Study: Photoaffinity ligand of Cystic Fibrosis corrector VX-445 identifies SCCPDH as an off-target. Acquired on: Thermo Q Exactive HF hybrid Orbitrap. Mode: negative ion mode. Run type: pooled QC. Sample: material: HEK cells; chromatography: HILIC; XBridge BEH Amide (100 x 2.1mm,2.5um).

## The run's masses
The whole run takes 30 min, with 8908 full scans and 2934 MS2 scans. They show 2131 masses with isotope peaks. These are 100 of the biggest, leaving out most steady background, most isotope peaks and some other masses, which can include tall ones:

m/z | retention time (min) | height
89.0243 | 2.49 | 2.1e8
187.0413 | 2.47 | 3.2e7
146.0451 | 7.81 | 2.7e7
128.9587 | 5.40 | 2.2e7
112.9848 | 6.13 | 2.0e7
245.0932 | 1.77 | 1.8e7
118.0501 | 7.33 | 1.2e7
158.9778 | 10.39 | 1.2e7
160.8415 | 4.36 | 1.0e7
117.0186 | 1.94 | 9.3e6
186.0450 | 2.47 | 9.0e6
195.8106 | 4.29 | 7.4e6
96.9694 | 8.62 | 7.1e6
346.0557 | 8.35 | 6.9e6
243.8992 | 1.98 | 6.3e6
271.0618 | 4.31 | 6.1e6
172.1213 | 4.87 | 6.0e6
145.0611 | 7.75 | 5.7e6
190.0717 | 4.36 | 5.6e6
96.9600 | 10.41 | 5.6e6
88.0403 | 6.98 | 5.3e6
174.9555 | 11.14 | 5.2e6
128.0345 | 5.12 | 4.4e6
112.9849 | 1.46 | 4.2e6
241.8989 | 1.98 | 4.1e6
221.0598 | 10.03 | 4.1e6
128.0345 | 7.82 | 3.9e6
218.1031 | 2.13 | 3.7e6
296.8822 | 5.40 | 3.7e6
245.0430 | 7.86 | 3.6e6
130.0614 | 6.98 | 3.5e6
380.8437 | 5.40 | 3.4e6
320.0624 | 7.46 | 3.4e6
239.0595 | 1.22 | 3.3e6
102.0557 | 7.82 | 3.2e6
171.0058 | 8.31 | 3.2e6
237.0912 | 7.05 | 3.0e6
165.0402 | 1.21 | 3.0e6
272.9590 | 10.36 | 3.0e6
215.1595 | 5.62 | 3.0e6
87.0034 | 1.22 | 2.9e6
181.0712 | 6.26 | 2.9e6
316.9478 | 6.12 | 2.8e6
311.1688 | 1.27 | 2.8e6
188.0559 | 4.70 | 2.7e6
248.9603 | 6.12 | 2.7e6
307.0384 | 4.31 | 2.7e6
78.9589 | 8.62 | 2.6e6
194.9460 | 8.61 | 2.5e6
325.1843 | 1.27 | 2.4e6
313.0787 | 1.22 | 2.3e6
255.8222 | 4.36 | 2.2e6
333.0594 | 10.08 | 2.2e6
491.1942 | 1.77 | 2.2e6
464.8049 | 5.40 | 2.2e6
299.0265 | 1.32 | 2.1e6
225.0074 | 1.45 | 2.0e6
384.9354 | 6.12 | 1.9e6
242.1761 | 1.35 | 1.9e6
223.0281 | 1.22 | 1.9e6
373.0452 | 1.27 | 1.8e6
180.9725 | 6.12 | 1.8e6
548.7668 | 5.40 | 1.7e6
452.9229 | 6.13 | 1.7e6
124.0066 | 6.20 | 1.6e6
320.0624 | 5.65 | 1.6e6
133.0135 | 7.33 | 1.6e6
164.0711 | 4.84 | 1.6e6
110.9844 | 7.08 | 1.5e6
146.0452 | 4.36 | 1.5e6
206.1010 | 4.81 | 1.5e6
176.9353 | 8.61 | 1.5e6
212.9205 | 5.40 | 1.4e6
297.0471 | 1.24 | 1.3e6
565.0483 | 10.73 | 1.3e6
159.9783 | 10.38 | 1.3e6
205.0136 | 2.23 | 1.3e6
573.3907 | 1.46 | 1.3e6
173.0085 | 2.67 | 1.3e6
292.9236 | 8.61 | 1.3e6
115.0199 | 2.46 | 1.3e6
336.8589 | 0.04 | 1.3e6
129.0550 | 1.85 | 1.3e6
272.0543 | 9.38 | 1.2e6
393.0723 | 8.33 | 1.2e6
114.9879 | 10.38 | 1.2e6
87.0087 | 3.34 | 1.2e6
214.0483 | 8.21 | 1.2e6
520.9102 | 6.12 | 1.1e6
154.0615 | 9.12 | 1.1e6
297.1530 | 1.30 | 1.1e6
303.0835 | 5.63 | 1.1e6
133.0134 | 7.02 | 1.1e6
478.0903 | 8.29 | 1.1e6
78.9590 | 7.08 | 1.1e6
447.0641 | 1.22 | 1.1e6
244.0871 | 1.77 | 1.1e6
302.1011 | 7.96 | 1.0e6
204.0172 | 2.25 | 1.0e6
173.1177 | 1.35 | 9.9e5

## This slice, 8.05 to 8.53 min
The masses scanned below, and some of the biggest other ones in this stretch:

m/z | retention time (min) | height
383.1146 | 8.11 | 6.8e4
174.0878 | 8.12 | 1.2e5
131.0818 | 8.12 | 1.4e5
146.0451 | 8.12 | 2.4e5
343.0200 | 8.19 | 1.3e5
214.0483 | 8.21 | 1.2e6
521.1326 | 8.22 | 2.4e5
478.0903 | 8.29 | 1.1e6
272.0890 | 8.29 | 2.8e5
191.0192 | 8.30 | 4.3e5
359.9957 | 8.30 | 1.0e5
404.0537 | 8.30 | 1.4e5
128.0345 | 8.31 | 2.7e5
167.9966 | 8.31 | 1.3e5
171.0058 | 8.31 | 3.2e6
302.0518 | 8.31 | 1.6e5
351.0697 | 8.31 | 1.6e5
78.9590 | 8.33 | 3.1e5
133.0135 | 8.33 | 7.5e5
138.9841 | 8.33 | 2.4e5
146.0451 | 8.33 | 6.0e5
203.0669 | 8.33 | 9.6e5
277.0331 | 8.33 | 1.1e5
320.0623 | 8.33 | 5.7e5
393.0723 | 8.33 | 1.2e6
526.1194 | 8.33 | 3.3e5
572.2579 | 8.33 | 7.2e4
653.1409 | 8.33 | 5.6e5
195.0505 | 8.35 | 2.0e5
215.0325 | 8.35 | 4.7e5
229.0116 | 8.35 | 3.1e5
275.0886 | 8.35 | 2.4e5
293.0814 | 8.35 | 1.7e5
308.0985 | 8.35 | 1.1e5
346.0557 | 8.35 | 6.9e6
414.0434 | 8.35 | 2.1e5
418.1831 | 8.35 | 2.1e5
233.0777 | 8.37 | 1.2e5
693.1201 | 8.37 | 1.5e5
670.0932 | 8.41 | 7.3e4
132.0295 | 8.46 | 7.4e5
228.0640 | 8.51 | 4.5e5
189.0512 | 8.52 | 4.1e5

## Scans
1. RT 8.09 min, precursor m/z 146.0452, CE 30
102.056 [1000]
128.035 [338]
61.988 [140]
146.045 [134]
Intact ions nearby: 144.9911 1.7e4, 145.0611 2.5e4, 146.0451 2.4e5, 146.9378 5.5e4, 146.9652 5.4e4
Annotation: Composition C5H8NO4-; not identified further. (p = 1.00). Class: Carboxylic acids and derivatives.
Assigned peaks:
146.045 precursor
128.035 C5H6NO3- loss of H2O
102.056 C4H8NO2- loss of CO2

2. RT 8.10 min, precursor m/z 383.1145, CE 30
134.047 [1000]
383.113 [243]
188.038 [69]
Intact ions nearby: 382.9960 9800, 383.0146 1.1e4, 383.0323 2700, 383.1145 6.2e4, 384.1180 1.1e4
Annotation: Best structure, with high confidence: S-adenosylhomocysteine, Nc1ncnc2c1ncn2C1OC(CSCCC(N)C(=O)O)C(O)C1O (C14H20N6O5S, [M-H]-). (p = 0.95).
Chance of each structure for C14H20N6O5S [M-H]-:
S-adenosylhomocysteine, Nc1ncnc2c1ncn2C1OC(CSCCC(N)C(=O)O)C(O)C1O, p=95%
none of these, p=5%
Assigned peaks:
383.113 precursor
188.038 C7H10NO3S-

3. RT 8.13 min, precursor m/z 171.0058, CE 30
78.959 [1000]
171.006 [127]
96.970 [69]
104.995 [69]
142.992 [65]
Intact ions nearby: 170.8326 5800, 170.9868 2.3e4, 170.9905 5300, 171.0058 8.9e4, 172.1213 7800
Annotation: Ion C3H8O6P-, likely [M-H]- of C3H9O6P; structure open. (p = 0.99).
Chance of each structure for C3H9O6P [M-H]-:
Glycerol 3-phosphate, O=P(O)(O)OCC(O)CO, p=32%
Glycerol 2-phosphate, O=P(O)(O)OC(CO)CO, p=13%
1,1-dihydroxypropan-2-yl dihydrogen phosphate, CC(OP(=O)(O)O)C(O)O, p=3%
none of these, p=52%
Assigned peaks:
171.006 precursor
96.970 H2O4P- loss of C3H6O2
78.959 O3P- loss of C3H8O3

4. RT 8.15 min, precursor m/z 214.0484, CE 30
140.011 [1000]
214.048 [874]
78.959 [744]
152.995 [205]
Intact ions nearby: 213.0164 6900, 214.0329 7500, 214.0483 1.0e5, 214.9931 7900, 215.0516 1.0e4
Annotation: Composition C5H13NO6P-; not identified further. (p = 1.00). Class: Glycerophospholipids.
Assigned peaks:
214.048 precursor
152.995 C3H6O5P- loss of C2H7NO
140.011 C2H7NO4P- loss of C3H6O2
78.959 O3P-

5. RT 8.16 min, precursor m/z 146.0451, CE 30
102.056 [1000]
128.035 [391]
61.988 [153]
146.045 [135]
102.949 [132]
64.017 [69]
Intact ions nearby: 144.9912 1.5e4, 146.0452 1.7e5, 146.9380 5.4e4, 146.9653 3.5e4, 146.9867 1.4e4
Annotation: Composition C5H8NO4-; not identified further. (p = 1.00). Class: Carboxylic acids and derivatives.
Assigned peaks:
146.045 precursor
128.035 C5H6NO3- loss of H2O
102.056 C4H8NO2- loss of CO2

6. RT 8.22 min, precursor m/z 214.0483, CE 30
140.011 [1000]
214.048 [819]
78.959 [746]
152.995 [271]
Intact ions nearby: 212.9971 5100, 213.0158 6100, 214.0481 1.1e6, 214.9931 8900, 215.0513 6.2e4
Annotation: Composition C5H13NO6P-; not identified further. (p = 1.00). Class: Glycerophospholipids.
Assigned peaks:
214.048 precursor
152.995 C3H6O5P- loss of C2H7NO
140.011 C2H7NO4P- loss of C3H6O2
78.959 O3P-

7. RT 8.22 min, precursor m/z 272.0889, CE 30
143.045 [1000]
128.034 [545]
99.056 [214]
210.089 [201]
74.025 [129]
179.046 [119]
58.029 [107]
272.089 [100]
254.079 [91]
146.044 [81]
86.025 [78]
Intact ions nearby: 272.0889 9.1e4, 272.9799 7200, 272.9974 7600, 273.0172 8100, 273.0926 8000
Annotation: Composition C10H14N3O6-; not identified further. (p = 1.00). Class: Carboxylic acids and derivatives.
Assigned peaks:
272.089 precursor
254.079 C10H12N3O5- loss of H2O
210.089 C9H12N3O3- loss of CH2O3
179.046 C8H7N2O3- loss of C2H7NO3
146.044 C5H8NO4-
143.045 C5H7N2O3-
128.034 C5H6NO3-
99.056 C4H7N2O-
86.025 C3H4NO2-
74.025 C2H4NO2-
58.029 C2H4NO-

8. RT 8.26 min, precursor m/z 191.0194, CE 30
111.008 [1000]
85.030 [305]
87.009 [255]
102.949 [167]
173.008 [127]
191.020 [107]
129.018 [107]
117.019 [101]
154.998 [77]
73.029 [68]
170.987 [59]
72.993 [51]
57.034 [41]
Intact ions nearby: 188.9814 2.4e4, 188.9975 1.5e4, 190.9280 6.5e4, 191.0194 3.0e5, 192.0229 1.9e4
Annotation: [M-H]- of Citric acid (C6H8O7); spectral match. O=C(O)CC(O)(CC(=O)O)C(=O)O Could also be Isocitric acid (O=C(O)CC(C(=O)O)C(O)C(=O)O). Compound class: Organic acids and derivatives > Carboxylic acids and derivatives.
Assigned peaks:
191.020 precursor
173.008 C6H5O6- loss of H2O
129.018 C5H5O4- loss of CH2O3
111.008 C5H3O3- loss of CH4O4
87.009 C3H3O3-
85.030 C4H5O2-
57.034 C3H5O-

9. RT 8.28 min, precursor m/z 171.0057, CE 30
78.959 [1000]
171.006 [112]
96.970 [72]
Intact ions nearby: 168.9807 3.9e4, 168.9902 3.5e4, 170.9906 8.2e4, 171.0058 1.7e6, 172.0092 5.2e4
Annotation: Ion C3H8O6P-, likely [M-H]- of C3H9O6P; structure open. (p = 0.96).
Chance of each structure for C3H9O6P [M-H]-:
Glycerol 3-phosphate, O=P(O)(O)OCC(O)CO, p=48%
Glycerol 2-phosphate, O=P(O)(O)OC(CO)CO, p=23%
none of these, p=29%
Assigned peaks:
171.006 precursor
96.970 H2O4P- loss of C3H6O2
78.959 O3P- loss of C3H8O3

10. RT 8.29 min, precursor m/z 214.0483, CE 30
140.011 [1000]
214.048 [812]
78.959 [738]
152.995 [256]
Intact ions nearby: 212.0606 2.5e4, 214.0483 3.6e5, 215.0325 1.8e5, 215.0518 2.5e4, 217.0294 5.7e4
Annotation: Composition C5H13NO6P-; not identified further. (p = 1.00). Class: Glycerophospholipids.
Assigned peaks:
214.048 precursor
152.995 C3H6O5P- loss of C2H7NO
140.011 C2H7NO4P- loss of C3H6O2
78.959 O3P-

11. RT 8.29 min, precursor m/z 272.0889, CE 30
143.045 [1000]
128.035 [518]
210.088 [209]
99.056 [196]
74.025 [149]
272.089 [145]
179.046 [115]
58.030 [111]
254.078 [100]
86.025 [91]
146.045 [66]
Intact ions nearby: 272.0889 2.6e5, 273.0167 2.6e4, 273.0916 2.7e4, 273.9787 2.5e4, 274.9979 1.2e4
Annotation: Composition C10H14N3O6-; not identified further. (p = 1.00).
Assigned peaks:
272.089 precursor
254.078 C10H12N3O5- loss of H2O
210.088 C9H12N3O3- loss of CH2O3
179.046 C8H7N2O3- loss of C2H7NO3
146.045 C5H8NO4-
143.045 C5H7N2O3-
128.035 C5H6NO3-
99.056 C4H7N2O-
86.025 C3H4NO2-
74.025 C2H4NO2-
58.030 C2H4NO-

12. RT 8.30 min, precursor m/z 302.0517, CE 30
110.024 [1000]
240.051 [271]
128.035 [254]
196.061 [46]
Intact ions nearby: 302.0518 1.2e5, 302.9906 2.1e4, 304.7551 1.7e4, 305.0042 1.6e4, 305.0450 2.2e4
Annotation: Ion C11H12NO9-, likely [M-H]- of C11H13NO9; structure open. (p = 0.98). Class: Carboxylic acids and derivatives.
Chance of each structure for C11H13NO9 [M-H]-:
O=C(O)CCC(C(=O)O)N1C(=O)CC(O)(CC(=O)O)C1=O, p=12%
O=C(O)C=C(CC(=O)NC(CCC(=O)O)C(=O)O)C(=O)O (in silico), p=11%
none of these, p=77%
Assigned peaks:
240.051 C10H10NO6- loss of CH2O3
196.061 C9H10NO4-
128.035 C5H6NO3-
110.024 C5H4NO2-

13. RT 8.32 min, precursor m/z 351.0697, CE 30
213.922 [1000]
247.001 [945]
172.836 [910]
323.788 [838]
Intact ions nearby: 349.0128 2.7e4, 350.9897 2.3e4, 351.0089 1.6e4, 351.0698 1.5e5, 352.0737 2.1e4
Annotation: Reads as inorganic or metal-containing ion. (p = 0.65)

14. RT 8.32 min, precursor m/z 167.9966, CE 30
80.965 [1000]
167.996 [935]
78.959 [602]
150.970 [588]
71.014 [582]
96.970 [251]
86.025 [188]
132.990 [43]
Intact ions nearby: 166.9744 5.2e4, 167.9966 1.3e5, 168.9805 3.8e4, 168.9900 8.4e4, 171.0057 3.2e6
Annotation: Best structure, with high confidence: cysteic acid, NC(CS(=O)(=O)O)C(=O)O (C3H7NO5S, [M-H]-). (p = 0.98). Class: Carboxylic acids and derivatives.
Chance of each structure for C3H7NO5S [M-H]-:
cysteic acid, NC(CS(=O)(=O)O)C(=O)O, p=98%
none of these, p=2%
Assigned peaks:
167.996 precursor
150.970 C3H3O5S- loss of NH3
86.025 C3H4NO2- loss of H2O3S
80.965 HO3S- loss of C3H5NO2
71.014 C3H3O2- loss of H3NO3S

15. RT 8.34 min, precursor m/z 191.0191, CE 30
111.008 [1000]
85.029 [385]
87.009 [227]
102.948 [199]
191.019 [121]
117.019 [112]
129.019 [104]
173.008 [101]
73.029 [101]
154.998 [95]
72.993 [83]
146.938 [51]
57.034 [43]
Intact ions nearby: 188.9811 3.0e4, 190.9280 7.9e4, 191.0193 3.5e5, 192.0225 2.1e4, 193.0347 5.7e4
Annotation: Citric acid, C6H8O7, [M-H]-, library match (level 2). SMILES C(=O)(O)CC(O)(CC(=O)O)C(=O)O Ambiguous: Isocitric acid (O=C(O)CC(C(=O)O)C(O)C(=O)O) fits too.
Assigned peaks:
191.019 precursor
173.008 C6H5O6- loss of H2O
129.019 C5H5O4- loss of CH2O3
111.008 C5H3O3- loss of CH4O4
87.009 C3H3O3-
85.029 C4H5O2-
57.034 C3H5O-

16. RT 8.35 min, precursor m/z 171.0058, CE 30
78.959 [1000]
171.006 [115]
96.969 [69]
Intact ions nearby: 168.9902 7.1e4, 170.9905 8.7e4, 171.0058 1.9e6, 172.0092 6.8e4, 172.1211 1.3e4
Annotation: Ion C3H8O6P-, likely [M-H]- of C3H9O6P; structure open. (p = 0.96).
Chance of each structure for C3H9O6P [M-H]-:
Glycerol 3-phosphate, O=P(O)(O)OCC(O)CO, p=48%
Glycerol 2-phosphate, O=P(O)(O)OC(CO)CO, p=23%
none of these, p=29%
Assigned peaks:
171.006 precursor
96.969 H2O4P- loss of C3H6O2
78.959 O3P- loss of C3H8O3

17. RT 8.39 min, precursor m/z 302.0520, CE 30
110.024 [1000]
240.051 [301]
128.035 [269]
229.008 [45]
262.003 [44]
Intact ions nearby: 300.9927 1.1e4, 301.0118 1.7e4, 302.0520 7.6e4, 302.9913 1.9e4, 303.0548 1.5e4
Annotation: Ion C11H12NO9-, likely [M-H]- of C11H13NO9; structure open. (p = 0.97). Class: Carboxylic acids and derivatives.
Chance of each structure for C11H13NO9 [M-H]-:
O=C(O)CCC(C(=O)O)N1C(=O)CC(O)(CC(=O)O)C1=O, p=12%
O=C(O)C=C(CC(=O)NC(CCC(=O)O)C(=O)O)C(=O)O (in silico), p=11%
none of these, p=77%
Assigned peaks:
240.051 C10H10NO6- loss of CH2O3
128.035 C5H6NO3-
110.024 C5H4NO2-

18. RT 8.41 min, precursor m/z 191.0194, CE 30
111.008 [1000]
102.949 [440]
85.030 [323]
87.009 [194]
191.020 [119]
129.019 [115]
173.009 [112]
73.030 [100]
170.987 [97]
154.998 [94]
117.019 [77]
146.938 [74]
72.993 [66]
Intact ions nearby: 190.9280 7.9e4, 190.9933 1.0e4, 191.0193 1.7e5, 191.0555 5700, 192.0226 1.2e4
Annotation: Citric acid, C6H8O7, [M-H]-, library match (level 2). SMILES O=C(O)CC(O)(CC(=O)O)C(=O)O.
Assigned peaks:
191.020 precursor
173.009 C6H5O6- loss of H2O
129.019 C5H5O4- loss of CH2O3
111.008 C5H3O3- loss of CH4O4
87.009 C3H3O3-
85.030 C4H5O2-

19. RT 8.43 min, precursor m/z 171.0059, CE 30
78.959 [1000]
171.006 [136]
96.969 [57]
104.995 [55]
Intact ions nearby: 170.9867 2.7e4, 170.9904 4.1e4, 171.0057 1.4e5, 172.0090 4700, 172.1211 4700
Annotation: Ion C3H8O6P-, likely [M-H]- of C3H9O6P; structure open. (p = 0.99).
Chance of each structure for C3H9O6P [M-H]-:
Glycerol 3-phosphate, O=P(O)(O)OCC(O)CO, p=46%
Glycerol 2-phosphate, O=P(O)(O)OC(CO)CO, p=12%
1,1-dihydroxypropan-2-yl dihydrogen phosphate, CC(OP(=O)(O)O)C(O)O, p=5%
none of these, p=37%
Assigned peaks:
171.006 precursor
96.969 H2O4P- loss of C3H6O2
78.959 O3P- loss of C3H8O3

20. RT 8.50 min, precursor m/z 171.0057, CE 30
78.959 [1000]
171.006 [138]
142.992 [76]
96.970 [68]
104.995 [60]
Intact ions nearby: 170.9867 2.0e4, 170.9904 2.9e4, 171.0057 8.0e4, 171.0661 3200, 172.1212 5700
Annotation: Ion C3H8O6P-, likely [M-H]- of C3H9O6P; structure open. (p = 0.98).
Chance of each structure for C3H9O6P [M-H]-:
Glycerol 3-phosphate, O=P(O)(O)OCC(O)CO, p=48%
Glycerol 2-phosphate, O=P(O)(O)OC(CO)CO, p=16%
1,1-dihydroxypropan-2-yl dihydrogen phosphate, CC(OP(=O)(O)O)C(O)O, p=4%
none of these, p=32%
Assigned peaks:
171.006 precursor
96.970 H2O4P- loss of C3H6O2
78.959 O3P- loss of C3H8O3

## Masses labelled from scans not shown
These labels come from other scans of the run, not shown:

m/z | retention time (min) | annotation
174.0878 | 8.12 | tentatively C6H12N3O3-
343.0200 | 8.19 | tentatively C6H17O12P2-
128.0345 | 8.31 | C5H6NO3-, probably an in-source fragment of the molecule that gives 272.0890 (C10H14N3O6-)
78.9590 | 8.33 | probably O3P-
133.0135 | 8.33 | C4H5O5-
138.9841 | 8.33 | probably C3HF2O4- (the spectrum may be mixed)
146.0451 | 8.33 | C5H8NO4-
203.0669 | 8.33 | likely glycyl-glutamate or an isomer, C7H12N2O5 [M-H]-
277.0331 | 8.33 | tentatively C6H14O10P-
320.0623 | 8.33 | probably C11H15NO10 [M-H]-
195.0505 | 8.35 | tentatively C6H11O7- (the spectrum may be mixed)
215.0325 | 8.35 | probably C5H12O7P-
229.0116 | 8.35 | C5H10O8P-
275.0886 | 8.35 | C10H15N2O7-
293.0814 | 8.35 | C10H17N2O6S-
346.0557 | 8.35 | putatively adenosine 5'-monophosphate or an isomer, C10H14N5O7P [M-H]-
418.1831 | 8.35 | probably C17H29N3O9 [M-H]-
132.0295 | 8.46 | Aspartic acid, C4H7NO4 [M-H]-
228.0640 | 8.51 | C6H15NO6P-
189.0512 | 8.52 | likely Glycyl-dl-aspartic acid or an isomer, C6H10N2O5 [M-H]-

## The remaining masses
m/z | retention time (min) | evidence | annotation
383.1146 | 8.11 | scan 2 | S-adenosylhomocysteine, C14H20N6O5S [M-H]-
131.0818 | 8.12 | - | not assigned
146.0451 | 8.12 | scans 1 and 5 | C5H8NO4-
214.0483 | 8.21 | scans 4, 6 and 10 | C5H13NO6P-
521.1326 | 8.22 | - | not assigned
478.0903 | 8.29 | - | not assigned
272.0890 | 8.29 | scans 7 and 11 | C10H14N3O6-
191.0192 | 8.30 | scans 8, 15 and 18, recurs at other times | putatively Citric acid or an isomer, C6H8O7 [M-H]- (perhaps background, or a peak's tail)
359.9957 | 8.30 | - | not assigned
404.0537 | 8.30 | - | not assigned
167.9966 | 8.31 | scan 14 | cysteic acid, C3H7NO5S [M-H]-
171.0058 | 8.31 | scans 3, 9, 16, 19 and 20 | probably C3H9O6P [M-H]-
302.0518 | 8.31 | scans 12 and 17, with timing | probably [M-H-H2O]- of the molecule that gives 320.0623 (C11H15NO10)
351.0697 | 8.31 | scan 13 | probably an inorganic or metal-containing ion
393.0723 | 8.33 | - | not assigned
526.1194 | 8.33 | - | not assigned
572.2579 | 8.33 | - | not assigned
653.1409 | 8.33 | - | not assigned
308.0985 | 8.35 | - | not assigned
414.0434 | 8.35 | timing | probably [M-H+HCOONa]- of the molecule that gives 346.0557 (putatively adenosine 5'-monophosphate or an isomer)
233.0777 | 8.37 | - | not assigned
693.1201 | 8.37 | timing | probably [2M-H]- of the molecule that gives 346.0557 (putatively adenosine 5'-monophosphate or an isomer)
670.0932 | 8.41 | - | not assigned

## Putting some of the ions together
- At 8.33 min, 2 masses probably come from one molecule, C11H15NO10: 320.0623 [M-H]- and 302.0518 [M-H-H2O]-.
- At 8.35 min, 3 masses probably come from one molecule, putatively adenosine 5'-monophosphate or an isomer (C10H14N5O7P): 346.0557 [M-H]-, 414.0434 [M-H+HCOONa]- and 693.1201 [2M-H]-.